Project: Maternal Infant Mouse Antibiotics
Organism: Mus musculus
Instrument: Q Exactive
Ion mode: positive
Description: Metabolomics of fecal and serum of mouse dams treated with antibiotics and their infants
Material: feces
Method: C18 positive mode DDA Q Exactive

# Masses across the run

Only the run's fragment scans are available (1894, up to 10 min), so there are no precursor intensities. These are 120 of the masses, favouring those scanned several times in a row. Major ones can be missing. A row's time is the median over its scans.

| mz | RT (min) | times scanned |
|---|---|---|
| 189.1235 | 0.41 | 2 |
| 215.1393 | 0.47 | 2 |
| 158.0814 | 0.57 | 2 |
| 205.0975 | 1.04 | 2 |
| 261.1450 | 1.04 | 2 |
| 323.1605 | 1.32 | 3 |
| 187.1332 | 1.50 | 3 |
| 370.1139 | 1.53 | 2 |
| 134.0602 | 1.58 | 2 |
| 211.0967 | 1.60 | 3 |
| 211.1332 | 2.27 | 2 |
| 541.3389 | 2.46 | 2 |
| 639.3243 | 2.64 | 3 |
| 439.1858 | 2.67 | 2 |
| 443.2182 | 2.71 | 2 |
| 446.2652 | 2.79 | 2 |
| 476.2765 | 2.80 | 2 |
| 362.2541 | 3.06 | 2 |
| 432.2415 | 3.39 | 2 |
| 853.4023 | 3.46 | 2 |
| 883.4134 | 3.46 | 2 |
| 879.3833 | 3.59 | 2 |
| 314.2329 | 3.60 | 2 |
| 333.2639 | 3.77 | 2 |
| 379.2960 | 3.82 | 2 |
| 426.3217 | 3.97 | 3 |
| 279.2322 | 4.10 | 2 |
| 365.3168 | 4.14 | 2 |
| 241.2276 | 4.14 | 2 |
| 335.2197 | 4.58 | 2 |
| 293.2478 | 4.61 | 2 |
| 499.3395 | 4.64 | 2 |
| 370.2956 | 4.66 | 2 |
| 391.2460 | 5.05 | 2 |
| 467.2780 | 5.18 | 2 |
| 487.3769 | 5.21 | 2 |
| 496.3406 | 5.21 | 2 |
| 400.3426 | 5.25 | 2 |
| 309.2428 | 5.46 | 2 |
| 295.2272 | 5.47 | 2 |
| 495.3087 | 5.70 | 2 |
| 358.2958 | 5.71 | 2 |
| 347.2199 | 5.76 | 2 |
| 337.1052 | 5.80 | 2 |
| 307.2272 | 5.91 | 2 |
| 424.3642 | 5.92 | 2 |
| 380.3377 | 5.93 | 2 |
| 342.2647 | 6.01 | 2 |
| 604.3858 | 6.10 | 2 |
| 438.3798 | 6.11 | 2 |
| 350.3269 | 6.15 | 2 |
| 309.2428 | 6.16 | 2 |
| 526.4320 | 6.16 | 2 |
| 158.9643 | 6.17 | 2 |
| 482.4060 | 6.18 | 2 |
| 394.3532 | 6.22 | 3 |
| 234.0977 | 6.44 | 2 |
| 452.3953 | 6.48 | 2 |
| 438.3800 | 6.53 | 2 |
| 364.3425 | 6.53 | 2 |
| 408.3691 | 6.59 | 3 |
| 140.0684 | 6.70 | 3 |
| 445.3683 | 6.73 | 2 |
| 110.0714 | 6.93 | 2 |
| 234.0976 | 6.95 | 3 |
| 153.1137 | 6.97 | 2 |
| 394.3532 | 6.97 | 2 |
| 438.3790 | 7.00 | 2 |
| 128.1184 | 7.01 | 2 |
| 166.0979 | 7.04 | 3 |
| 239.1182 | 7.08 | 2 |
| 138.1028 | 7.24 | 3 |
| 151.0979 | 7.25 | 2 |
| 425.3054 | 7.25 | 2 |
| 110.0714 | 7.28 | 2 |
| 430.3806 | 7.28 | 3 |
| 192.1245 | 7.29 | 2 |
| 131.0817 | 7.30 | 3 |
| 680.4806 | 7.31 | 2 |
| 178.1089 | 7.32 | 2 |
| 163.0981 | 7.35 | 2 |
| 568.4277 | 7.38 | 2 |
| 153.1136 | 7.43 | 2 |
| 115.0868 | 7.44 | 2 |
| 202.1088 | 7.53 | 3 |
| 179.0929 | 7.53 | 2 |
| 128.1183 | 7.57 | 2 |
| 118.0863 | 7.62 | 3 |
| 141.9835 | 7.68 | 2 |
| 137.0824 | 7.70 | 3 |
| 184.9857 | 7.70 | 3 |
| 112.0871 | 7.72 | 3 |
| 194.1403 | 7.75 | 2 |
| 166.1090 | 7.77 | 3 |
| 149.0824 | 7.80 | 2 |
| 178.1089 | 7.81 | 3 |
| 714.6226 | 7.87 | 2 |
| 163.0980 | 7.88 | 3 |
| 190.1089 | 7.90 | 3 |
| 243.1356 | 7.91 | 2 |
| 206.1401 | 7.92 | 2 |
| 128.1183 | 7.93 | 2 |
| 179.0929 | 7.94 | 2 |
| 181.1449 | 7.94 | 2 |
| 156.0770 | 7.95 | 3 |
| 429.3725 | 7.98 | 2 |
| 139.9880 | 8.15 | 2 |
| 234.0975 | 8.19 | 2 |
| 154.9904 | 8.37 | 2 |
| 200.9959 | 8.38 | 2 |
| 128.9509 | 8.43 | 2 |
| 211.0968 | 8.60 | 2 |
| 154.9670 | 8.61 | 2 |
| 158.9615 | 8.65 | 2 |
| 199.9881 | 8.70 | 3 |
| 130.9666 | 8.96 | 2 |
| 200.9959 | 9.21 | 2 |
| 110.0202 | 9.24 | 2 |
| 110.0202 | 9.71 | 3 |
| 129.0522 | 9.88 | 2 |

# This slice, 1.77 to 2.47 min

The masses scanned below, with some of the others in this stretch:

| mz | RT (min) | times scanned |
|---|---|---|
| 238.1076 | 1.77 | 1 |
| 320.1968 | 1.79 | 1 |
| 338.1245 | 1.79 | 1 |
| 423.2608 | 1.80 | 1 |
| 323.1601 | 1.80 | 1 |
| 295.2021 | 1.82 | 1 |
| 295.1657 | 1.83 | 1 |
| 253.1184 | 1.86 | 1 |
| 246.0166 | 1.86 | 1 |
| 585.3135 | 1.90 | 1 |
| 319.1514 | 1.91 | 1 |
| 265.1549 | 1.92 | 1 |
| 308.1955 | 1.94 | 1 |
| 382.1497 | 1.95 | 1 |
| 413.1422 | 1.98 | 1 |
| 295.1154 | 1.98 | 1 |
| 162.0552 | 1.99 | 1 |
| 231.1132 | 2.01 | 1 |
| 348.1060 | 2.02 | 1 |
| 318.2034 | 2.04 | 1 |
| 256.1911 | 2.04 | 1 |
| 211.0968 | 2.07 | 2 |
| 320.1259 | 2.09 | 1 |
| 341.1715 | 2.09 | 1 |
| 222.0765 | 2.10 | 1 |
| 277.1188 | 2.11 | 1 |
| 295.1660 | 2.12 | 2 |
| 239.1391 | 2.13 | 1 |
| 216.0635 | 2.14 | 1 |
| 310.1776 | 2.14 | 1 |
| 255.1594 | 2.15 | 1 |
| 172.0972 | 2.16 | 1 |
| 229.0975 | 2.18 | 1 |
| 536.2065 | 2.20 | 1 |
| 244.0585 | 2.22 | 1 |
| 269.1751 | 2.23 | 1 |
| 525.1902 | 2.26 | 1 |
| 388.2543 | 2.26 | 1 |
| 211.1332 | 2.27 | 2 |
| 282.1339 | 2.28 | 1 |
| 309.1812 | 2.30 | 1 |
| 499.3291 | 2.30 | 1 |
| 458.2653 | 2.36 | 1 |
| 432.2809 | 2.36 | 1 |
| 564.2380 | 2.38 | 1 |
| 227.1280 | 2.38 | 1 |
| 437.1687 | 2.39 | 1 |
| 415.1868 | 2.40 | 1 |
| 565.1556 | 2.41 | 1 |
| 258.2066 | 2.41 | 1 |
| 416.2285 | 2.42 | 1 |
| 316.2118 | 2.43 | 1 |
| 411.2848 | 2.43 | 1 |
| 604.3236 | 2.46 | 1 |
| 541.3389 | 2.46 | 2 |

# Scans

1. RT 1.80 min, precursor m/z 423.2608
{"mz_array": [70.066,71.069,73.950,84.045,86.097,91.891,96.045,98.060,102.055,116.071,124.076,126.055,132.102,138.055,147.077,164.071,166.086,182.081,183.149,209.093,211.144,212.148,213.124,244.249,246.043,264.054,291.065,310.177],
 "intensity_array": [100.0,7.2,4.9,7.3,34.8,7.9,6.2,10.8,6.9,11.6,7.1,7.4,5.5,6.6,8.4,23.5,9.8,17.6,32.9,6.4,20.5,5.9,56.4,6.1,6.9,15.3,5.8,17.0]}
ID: C21H35N4O5+; most likely C21H34N4O5 as [M+H]+. No structure assigned. Estimated probability 0.97. Class: Polypeptides.
Assigned peaks: 70.066 C4H8N+; 84.045 C4H6NO+; 86.097 C5H12N+; 96.045 C5H6NO+; 98.060 C5H8NO+; 102.055 C4H8NO2+; 116.071 C5H10NO2+; 124.076 C7H10NO+; 126.055 C6H8NO2+; 132.102 C6H14NO2+; 138.055 C7H8NO2+; 147.077 C5H11N2O3+; 164.071 C9H10NO2+; 166.086 C9H12NO2+; 182.081 C9H12NO3+; 183.149 C10H19N2O+; 209.093 C10H13N2O3+; 211.144 C11H19N2O2+; 213.124 C10H17N2O3+; 310.177 C15H24N3O4+
Possible structures for C21H34N4O5 [M+H]+ (probability): 8% CC(C)CC(N)C(=O)N1CCCC1C(=O)N1CCCC1C(=O)N1CCCC1C(=O)O (in silico); 6% CCC(C)C(N)C(=O)N1CCCC1C(=O)N1CCCC1C(=O)N1CCCC1C(=O)O (in silico); 86% not listed

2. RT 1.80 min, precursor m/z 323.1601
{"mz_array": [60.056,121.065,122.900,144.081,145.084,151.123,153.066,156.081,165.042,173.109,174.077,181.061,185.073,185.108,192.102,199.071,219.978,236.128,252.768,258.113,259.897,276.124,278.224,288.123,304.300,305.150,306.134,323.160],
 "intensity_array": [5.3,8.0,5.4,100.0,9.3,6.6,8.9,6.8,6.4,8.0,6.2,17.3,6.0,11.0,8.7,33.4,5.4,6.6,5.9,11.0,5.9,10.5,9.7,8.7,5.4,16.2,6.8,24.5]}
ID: C16H23N2O5+; most likely C16H22N2O5 as [M+H]+. No structure assigned. Estimated probability 0.88.
Assigned peaks: 121.065 C8H9O+; 144.081 C10H10N+; 151.123 C9H15N2+; 153.066 C7H9N2O2+; 156.081 C11H10N+; 174.077 C7H12NO4+; 181.061 C8H9N2O3+; 185.108 C12H13N2+; 192.102 C11H14NO2+; 199.071 C8H11N2O4+; 236.128 C13H18NO3+ loss of C3H5NO2; 258.113 C15H16NO3+; 276.124 C15H18NO4+ loss of CH5NO; 288.123 C16H18NO4+ loss of H2O + NH3; 305.150 C16H21N2O4+ loss of H2O; 306.134 C16H20NO5+ loss of NH3; 323.160 precursor

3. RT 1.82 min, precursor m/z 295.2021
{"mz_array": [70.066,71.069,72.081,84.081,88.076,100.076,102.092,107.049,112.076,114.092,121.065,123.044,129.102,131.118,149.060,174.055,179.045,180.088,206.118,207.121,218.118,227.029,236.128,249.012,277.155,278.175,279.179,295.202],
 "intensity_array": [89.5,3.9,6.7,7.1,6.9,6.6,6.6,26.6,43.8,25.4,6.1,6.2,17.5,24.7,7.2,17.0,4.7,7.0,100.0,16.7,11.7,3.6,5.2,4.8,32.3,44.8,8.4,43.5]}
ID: Composition C16H27N2O3+; not identified further. Estimated probability 0.96.
Assigned peaks: 70.066 C4H8N+; 72.081 C4H10N+; 84.081 C5H10N+; 88.076 C4H10NO+; 100.076 C5H10NO+; 102.092 C5H12NO+; 107.049 C7H7O+; 112.076 C6H10NO+; 114.092 C6H12NO+; 121.065 C8H9O+; 123.044 C7H7O2+; 129.102 C6H13N2O+; 131.118 C6H15N2O+; 149.060 C9H9O2+; 206.118 C12H16NO2+ loss of C4H11NO; 218.118 C13H16NO2+; 236.128 C13H18NO3+ loss of C3H9N; 278.175 C16H24NO3+ loss of NH3; 295.202 precursor

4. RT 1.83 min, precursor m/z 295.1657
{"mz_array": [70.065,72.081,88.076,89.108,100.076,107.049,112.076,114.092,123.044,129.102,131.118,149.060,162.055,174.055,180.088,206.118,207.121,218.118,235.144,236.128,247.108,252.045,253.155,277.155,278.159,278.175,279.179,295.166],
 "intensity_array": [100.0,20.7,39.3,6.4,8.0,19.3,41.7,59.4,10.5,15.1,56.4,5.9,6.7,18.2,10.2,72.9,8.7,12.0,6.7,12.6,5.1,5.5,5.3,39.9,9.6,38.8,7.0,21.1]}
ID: C15H23N2O4+; most likely C15H22N2O4 as [M+H]+. No structure assigned. Estimated probability 0.92.
Assigned peaks: 70.065 C4H8N+; 72.081 C4H10N+; 88.076 C4H10NO+; 89.108 C4H13N2+; 100.076 C5H10NO+; 107.049 C7H7O+; 112.076 C6H10NO+; 114.092 C6H12NO+; 123.044 C7H7O2+; 129.102 C6H13N2O+; 131.118 C6H15N2O+; 149.060 C9H9O2+; 162.055 C9H8NO2+; 206.118 C12H16NO2+ loss of C3H7NO2; 218.118 C13H16NO2+ loss of C2H7NO2; 235.144 C13H19N2O2+ loss of C2H4O2; 236.128 C13H18NO3+ loss of C2H5NO; 247.108 C13H15N2O3+; 253.155 C13H21N2O3+ loss of C2H2O; 277.155 C15H21N2O3+ loss of H2O; 295.166 precursor
Possible structures for C15H22N2O4 [M+H]+ (probability): 10% CC(=O)NCCCCNC(=O)CCc1ccc(O)c(O)c1 (in silico); 6% 2-(6-aminohexanoylamino)-3-(4-hydroxyphenyl)propanoic acid, NCCCCCC(=O)NC(Cc1ccc(O)cc1)C(=O)O; 3% CC(=O)NCCCCNC(Cc1ccc(O)cc1)C(=O)O (in silico); 81% not listed

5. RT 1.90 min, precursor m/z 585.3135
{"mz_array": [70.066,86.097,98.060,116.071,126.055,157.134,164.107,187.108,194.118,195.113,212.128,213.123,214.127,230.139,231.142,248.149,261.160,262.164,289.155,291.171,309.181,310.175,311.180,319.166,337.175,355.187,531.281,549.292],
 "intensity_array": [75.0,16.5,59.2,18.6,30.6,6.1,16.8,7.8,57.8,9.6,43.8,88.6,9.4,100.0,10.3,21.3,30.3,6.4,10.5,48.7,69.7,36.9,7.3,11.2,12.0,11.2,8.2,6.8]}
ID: C27H45N4O10+; most likely C27H44N4O10 as [M+H]+. No structure assigned. Estimated probability 0.93. Class: Carboxylic acids and derivatives.
Assigned peaks: 70.066 C4H8N+; 86.097 C5H12N+; 98.060 C5H8NO+; 116.071 C5H10NO2+; 126.055 C6H8NO2+; 157.134 C8H17N2O+; 164.107 C10H14NO+; 187.108 C8H15N2O3+; 194.118 C11H16NO2+; 195.113 C10H15N2O2+; 212.128 C11H18NO3+; 213.123 C10H17N2O3+; 230.139 C11H20NO4+; 248.149 C11H22NO5+; 261.160 C15H21N2O2+; 289.155 C16H21N2O3+; 291.171 C16H23N2O3+; 309.181 C16H25N2O4+; 319.166 C17H23N2O4+; 337.175 C17H25N2O5+; 355.187 C17H27N2O6+; 531.281 C27H39N4O7+ loss of 3 H2O; 549.292 C27H41N4O8+ loss of 2 H2O
Possible structures for C27H44N4O10 [M+H]+ (probability): 12% CC(C)CC(NCC(=O)C(O)C(O)C(O)CO)C(=O)N1CCCC1C(=O)N1CCCC1C(=O)N1CCCC1C(=O)O (in silico); 5% CCC(C)C(NCC(=O)C(O)C(O)C(O)CO)C(=O)N1CCCC1C(=O)N1CCCC1C(=O)N1CCCC1C(=O)O (in silico); 83% not listed

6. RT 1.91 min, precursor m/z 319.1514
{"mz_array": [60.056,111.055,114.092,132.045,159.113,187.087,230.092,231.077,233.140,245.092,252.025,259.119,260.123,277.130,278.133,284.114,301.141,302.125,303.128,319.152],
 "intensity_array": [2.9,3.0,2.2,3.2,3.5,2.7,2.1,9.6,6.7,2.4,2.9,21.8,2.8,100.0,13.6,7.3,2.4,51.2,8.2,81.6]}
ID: Best ion formula, uncertain: C14H19N6O3+. Estimated probability 0.77.
Assigned peaks: 231.077 C12H11N2O3+ loss of C2H8N4; 233.140 C12H17N4O+ loss of C2H2N2O2; 259.119 C13H15N4O2+ loss of CH4N2O; 277.130 C13H17N4O3+ loss of CH2N2; 284.114 C14H14N5O2+ loss of H2O + NH3; 302.125 C14H16N5O3+ loss of NH3; 319.152 precursor

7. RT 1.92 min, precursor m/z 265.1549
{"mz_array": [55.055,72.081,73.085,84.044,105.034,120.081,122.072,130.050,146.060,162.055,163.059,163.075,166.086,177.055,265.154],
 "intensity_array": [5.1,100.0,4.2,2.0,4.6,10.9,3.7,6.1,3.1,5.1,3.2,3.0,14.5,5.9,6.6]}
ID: C14H20N2O3, [M+H]+: Valylphenylalanine or an isomer (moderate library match). CC(C)C(N)C(=O)NC(Cc1ccccc1)C(=O)O. (Organic acids and derivatives / Carboxylic acids and derivatives).
Assigned peaks: 55.055 C4H7+; 72.081 C4H10N+; 120.081 C8H10N+; 166.086 C9H12NO2+ loss of C5H9NO; 265.154 precursor

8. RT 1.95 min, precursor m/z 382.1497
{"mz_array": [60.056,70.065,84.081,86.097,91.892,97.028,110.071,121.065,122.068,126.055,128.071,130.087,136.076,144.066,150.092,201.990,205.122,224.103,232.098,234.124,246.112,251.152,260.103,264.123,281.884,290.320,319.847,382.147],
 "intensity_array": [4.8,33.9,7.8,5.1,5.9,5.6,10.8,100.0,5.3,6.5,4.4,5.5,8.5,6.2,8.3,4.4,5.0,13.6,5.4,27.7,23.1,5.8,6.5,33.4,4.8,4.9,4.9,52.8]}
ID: By mass alone: 150.092 C9H12NO+, 144.066 C6H10NO3+, 136.076 C8H10NO+, 130.087 C6H12NO2+, 126.055 C6H8NO2+, 121.065 C8H9O+, 110.071 C5H8N3+, 97.028 C5H5O2+, 86.097 C5H12N+, 84.081 C5H10N+, 70.065 C4H8N+.

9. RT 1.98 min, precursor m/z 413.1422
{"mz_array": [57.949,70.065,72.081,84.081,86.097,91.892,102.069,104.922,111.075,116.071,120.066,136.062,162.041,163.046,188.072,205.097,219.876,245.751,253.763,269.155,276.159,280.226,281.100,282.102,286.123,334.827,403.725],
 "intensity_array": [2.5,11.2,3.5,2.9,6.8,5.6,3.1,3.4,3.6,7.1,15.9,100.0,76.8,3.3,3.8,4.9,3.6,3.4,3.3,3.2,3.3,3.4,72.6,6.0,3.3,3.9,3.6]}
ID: C15H20N6O8, [M+H]+: N6-Threonylcarbamoyladenosine or an isomer (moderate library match). n1cnc(NC(=O)NC(C(=O)O)C(C)O)c2ncn(C3OC(CO)C(O)C3O)c12. (Nucleosides, nucleotides, and analogues / Purine nucleosides).
Assigned peaks: 120.066 C4H10NO3+; 136.062 C5H6N5+; 162.041 C6H4N5O+; 281.100 C10H13N6O4+

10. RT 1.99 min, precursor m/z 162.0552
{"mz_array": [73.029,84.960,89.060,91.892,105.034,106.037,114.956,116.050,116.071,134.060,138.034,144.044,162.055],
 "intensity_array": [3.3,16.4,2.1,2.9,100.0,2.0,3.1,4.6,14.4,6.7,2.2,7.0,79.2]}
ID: Composition C9H8NO2+; not identified further. Estimated probability 1.00.
Assigned peaks: 105.034 C7H5O+ loss of C2H3NO; 116.050 C8H6N+ loss of CH2O2; 134.060 C8H8NO+ loss of CO; 144.044 C9H6NO+ loss of H2O; 162.055 precursor

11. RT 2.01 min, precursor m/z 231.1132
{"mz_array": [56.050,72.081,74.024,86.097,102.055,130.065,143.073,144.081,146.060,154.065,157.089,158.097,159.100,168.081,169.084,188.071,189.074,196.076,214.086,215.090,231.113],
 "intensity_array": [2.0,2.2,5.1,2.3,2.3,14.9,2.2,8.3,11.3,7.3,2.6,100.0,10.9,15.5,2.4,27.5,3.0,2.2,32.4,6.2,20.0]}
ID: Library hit: Tetrahydroharman-3-carboxylic acid; C13H14N2O2; [M+H]+; CC1NC(C(=O)O)Cc2c1[nH]c1ccccc21. Belongs to Alkaloids and derivatives / Harmala alkaloids.
Assigned peaks: 74.024 C2H4NO2+; 102.055 C4H8NO2+; 130.065 C9H8N+ indolylmethyl (quinolinium); 144.081 C10H10N+ loss of C3H5NO2; 146.060 C9H8NO+ loss of C4H7NO; 154.065 C11H8N+ loss of C2H7NO2; 158.097 C11H12N+ loss of C2H3NO2; 168.081 C12H10N+ loss of CH5NO2; 188.071 C11H10NO2+ loss of C2H5N; 196.076 C13H10NO+ loss of H2O + NH3; 214.086 C13H12NO2+ loss of NH3; 231.113 precursor

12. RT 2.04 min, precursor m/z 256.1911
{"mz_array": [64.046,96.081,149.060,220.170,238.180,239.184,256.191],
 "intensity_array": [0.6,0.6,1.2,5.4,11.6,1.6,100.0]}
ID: C14H26NO3+; most likely C14H25NO3 as [M+H]+. No structure assigned. Estimated probability 0.88.
Assigned peaks: 96.081 C6H10N+; 220.170 C14H22NO+ loss of 2 H2O; 238.180 C14H24NO2+ loss of H2O; 256.191 precursor

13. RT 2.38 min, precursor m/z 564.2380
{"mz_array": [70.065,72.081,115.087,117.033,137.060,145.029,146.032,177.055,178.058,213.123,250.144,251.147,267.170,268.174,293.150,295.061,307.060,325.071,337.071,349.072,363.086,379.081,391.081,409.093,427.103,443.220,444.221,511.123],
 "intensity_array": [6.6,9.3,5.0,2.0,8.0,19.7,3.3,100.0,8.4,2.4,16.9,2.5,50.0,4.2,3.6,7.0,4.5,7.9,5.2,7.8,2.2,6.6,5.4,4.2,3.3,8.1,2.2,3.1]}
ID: By mass alone: 137.060 C8H9O2+, 72.081 C4H10N+, 70.065 C4H8N+.

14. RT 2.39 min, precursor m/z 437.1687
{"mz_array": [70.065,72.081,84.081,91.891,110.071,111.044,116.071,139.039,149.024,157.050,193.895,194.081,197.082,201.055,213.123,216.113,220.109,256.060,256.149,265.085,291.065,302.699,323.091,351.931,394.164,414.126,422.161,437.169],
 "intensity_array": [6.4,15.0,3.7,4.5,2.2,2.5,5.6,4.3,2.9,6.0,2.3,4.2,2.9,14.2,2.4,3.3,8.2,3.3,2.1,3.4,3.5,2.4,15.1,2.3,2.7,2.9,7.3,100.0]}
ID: Candidate ion formulas, none certain: C20H21N8O4+, score 0.14. By mass alone: 157.050 C7H9O4+, 139.039 C7H7O3+, 116.071 C5H10NO2+, 111.044 C6H7O2+, 110.071 C5H8N3+, 84.081 C5H10N+, 72.081 C4H10N+, 70.065 C4H8N+.

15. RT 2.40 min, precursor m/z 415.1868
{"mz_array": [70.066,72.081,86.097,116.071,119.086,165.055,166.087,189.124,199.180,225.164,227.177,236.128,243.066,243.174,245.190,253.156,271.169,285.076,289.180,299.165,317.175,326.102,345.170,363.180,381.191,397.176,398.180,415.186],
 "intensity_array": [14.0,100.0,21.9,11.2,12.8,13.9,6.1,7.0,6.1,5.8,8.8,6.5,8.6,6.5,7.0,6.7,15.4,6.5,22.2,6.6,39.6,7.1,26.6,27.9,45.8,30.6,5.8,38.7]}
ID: Mass differences fit H2O to 397.176. By mass alone: 166.087 C9H12NO2+, 119.086 C9H11+, 116.071 C5H10NO2+, 86.097 C5H12N+, 72.081 C4H10N+, 70.066 C4H8N+.

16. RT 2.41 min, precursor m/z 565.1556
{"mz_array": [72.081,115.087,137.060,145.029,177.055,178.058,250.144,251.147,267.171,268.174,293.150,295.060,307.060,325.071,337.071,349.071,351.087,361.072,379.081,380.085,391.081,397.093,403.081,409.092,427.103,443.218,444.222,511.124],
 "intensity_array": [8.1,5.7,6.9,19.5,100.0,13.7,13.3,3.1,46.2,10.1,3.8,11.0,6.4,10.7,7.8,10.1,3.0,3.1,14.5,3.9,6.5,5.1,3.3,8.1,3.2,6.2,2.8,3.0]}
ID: C26H29O14+; most likely C26H28O14 as [M+H]+. No structure assigned. Estimated probability 0.84.
Assigned peaks: 137.060 C8H9O2+; 145.029 C9H5O2+; 177.055 C10H9O3+; 295.060 C17H11O5+; 307.060 C18H11O5+; 325.071 C18H13O6+; 337.071 C19H13O6+; 397.093 C21H17O8+
Possible structures for C26H28O14 [M+H]+ (probability): 28% Schaftoside, O=c1cc(-c2ccc(O)cc2)oc2c(C3OCC(O)C(O)C3O)c(O)c(C3OC(CO)C(O)C(O)C3O)c(O)c12; 13% Isoschaftoside, O=c1cc(-c2ccc(O)cc2)oc2c(C3OC(CO)C(O)C(O)C3O)c(O)c(C3OCC(O)C(O)C3O)c(O)c12; 59% not listed

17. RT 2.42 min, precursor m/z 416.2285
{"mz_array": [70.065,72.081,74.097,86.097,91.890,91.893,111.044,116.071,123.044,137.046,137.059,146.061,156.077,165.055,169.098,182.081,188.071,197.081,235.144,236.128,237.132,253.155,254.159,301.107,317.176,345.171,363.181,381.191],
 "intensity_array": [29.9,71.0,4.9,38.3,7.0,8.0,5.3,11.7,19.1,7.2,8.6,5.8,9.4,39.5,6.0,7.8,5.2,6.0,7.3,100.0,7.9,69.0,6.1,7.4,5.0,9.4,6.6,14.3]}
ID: Best ion formula, uncertain: C20H34NO8+. This scan alone may not settle the call. Estimated probability 0.77.
Assigned peaks: 111.044 C6H7O2+; 123.044 C7H7O2+; 137.059 C8H9O2+; 165.055 C9H9O3+; 182.081 C9H12NO3+; 188.071 C11H10NO2+; 197.081 C10H13O4+; 236.128 C13H18NO3+; 317.176 C19H25O4+; 345.171 C20H25O5+; 363.181 C20H27O6+ loss of 2 H2O + NH3; 381.191 C20H29O7+ loss of H2O + NH3

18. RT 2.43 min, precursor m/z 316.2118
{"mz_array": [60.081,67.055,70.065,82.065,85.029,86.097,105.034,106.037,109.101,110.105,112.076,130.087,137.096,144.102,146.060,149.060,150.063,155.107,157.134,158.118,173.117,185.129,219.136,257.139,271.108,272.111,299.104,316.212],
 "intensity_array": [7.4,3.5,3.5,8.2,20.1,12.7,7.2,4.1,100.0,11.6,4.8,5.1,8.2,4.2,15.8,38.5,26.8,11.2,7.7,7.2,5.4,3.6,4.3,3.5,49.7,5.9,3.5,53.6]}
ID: Tentatively the lipid CAR 9:1;O (C16H29NO5, [M+H]+). Estimated probability 0.58.
Assigned peaks: 60.081 C3H10N+; 82.065 C5H8N+; 85.029 C4H5O2+; 86.097 C5H12N+; 105.034 C7H5O+; 109.101 C8H13+; 112.076 C6H10NO+; 130.087 C6H12NO2+; 137.096 C9H13O+; 144.102 C7H14NO2+; 146.060 C9H8NO+; 149.060 C9H9O2+; 155.107 C9H15O2+; 158.118 C8H16NO2+; 173.117 C9H17O3+; 316.212 precursor

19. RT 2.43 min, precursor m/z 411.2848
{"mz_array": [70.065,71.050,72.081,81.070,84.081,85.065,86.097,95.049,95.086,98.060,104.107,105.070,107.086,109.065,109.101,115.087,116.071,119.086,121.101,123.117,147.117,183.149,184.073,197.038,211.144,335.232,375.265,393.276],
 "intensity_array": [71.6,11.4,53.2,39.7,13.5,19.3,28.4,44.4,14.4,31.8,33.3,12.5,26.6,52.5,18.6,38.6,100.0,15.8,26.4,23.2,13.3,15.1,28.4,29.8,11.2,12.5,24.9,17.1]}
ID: C22H39N2O5+; most likely C22H38N2O5 as [M+H]+. No structure assigned. This scan alone may not settle the call. Estimated probability 0.72.
Assigned peaks: 70.065 C4H8N+; 71.050 C4H7O+; 72.081 C4H10N+; 81.070 C6H9+; 84.081 C5H10N+; 85.065 C5H9O+; 86.097 C5H12N+; 95.049 C6H7O+; 95.086 C7H11+; 98.060 C5H8NO+; 104.107 C5H14NO+; 105.070 C8H9+; 107.086 C8H11+; 109.065 C7H9O+; 109.101 C8H13+; 115.087 C5H11N2O+; 116.071 C5H10NO2+; 119.086 C9H11+; 121.101 C9H13+; 123.117 C9H15+; 147.117 C11H15+; 183.149 C10H19N2O+; 211.144 C11H19N2O2+; 335.232 C19H31N2O3+ loss of C3H8O2; 375.265 C22H35N2O3+ loss of 2 H2O; 393.276 C22H37N2O4+ loss of H2O

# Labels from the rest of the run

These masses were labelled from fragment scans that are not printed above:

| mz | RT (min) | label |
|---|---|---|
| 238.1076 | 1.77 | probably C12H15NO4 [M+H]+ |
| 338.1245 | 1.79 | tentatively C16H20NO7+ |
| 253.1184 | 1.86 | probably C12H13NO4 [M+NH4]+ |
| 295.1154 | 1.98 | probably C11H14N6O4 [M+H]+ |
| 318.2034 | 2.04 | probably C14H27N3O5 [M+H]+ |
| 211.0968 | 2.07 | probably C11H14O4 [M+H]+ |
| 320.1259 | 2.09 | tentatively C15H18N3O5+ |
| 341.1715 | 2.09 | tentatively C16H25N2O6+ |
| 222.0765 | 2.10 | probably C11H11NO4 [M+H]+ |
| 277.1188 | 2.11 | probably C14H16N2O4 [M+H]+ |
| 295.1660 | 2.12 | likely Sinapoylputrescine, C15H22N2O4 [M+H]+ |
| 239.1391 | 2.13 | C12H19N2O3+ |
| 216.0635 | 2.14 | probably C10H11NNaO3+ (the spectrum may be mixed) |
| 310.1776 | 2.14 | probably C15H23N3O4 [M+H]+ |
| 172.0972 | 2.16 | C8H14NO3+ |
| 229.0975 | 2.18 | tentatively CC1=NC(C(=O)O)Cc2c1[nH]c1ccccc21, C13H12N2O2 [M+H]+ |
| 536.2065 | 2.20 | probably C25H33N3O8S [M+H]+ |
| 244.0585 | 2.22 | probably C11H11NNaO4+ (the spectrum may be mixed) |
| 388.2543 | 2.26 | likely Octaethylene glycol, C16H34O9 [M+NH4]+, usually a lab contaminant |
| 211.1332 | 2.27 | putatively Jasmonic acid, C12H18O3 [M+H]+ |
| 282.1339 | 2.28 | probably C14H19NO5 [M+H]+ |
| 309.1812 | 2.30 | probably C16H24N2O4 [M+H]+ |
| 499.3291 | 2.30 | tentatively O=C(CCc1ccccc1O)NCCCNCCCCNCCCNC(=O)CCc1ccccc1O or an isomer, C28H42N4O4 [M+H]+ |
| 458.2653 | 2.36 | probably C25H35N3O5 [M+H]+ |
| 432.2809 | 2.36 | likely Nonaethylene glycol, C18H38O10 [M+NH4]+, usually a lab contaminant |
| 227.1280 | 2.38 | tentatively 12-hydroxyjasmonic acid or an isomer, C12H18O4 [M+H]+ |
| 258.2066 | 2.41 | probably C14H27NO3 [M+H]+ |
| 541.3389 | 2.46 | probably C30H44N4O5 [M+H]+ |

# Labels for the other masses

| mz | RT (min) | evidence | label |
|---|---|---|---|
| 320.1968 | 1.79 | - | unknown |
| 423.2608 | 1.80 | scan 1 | probably C21H34N4O5 [M+H]+ |
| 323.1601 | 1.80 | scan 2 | probably C16H22N2O5 [M+H]+ |
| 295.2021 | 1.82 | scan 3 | C16H27N2O3+ |
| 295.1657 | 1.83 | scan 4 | probably C15H22N2O4 [M+H]+ |
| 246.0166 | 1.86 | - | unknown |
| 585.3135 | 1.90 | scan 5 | probably C27H44N4O10 [M+H]+ |
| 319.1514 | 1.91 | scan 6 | tentatively C14H19N6O3+ |
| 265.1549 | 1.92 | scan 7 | tentatively Valylphenylalanine or an isomer, C14H20N2O3 [M+H]+ |
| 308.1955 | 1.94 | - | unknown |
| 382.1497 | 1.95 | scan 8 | unknown |
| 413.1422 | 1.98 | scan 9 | tentatively N6-Threonylcarbamoyladenosine or an isomer, C15H20N6O8 [M+H]+ |
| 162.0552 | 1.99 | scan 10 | C9H8NO2+ |
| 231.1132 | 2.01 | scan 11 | putatively Tetrahydroharman-3-carboxylic acid, C13H14N2O2 [M+H]+ |
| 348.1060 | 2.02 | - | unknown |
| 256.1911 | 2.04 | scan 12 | probably C14H25NO3 [M+H]+ |
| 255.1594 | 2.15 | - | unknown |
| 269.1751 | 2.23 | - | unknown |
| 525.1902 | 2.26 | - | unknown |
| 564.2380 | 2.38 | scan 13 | unknown |
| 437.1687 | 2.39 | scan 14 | unknown |
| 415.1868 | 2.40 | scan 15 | unknown |
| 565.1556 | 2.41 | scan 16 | probably C26H28O14 [M+H]+ |
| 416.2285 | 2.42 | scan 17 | tentatively C20H34NO8+ |
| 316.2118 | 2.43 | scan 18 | tentatively CAR 9:1;O, C16H29NO5 [M+H]+ |
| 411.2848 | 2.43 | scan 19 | probably C22H38N2O5 [M+H]+ |
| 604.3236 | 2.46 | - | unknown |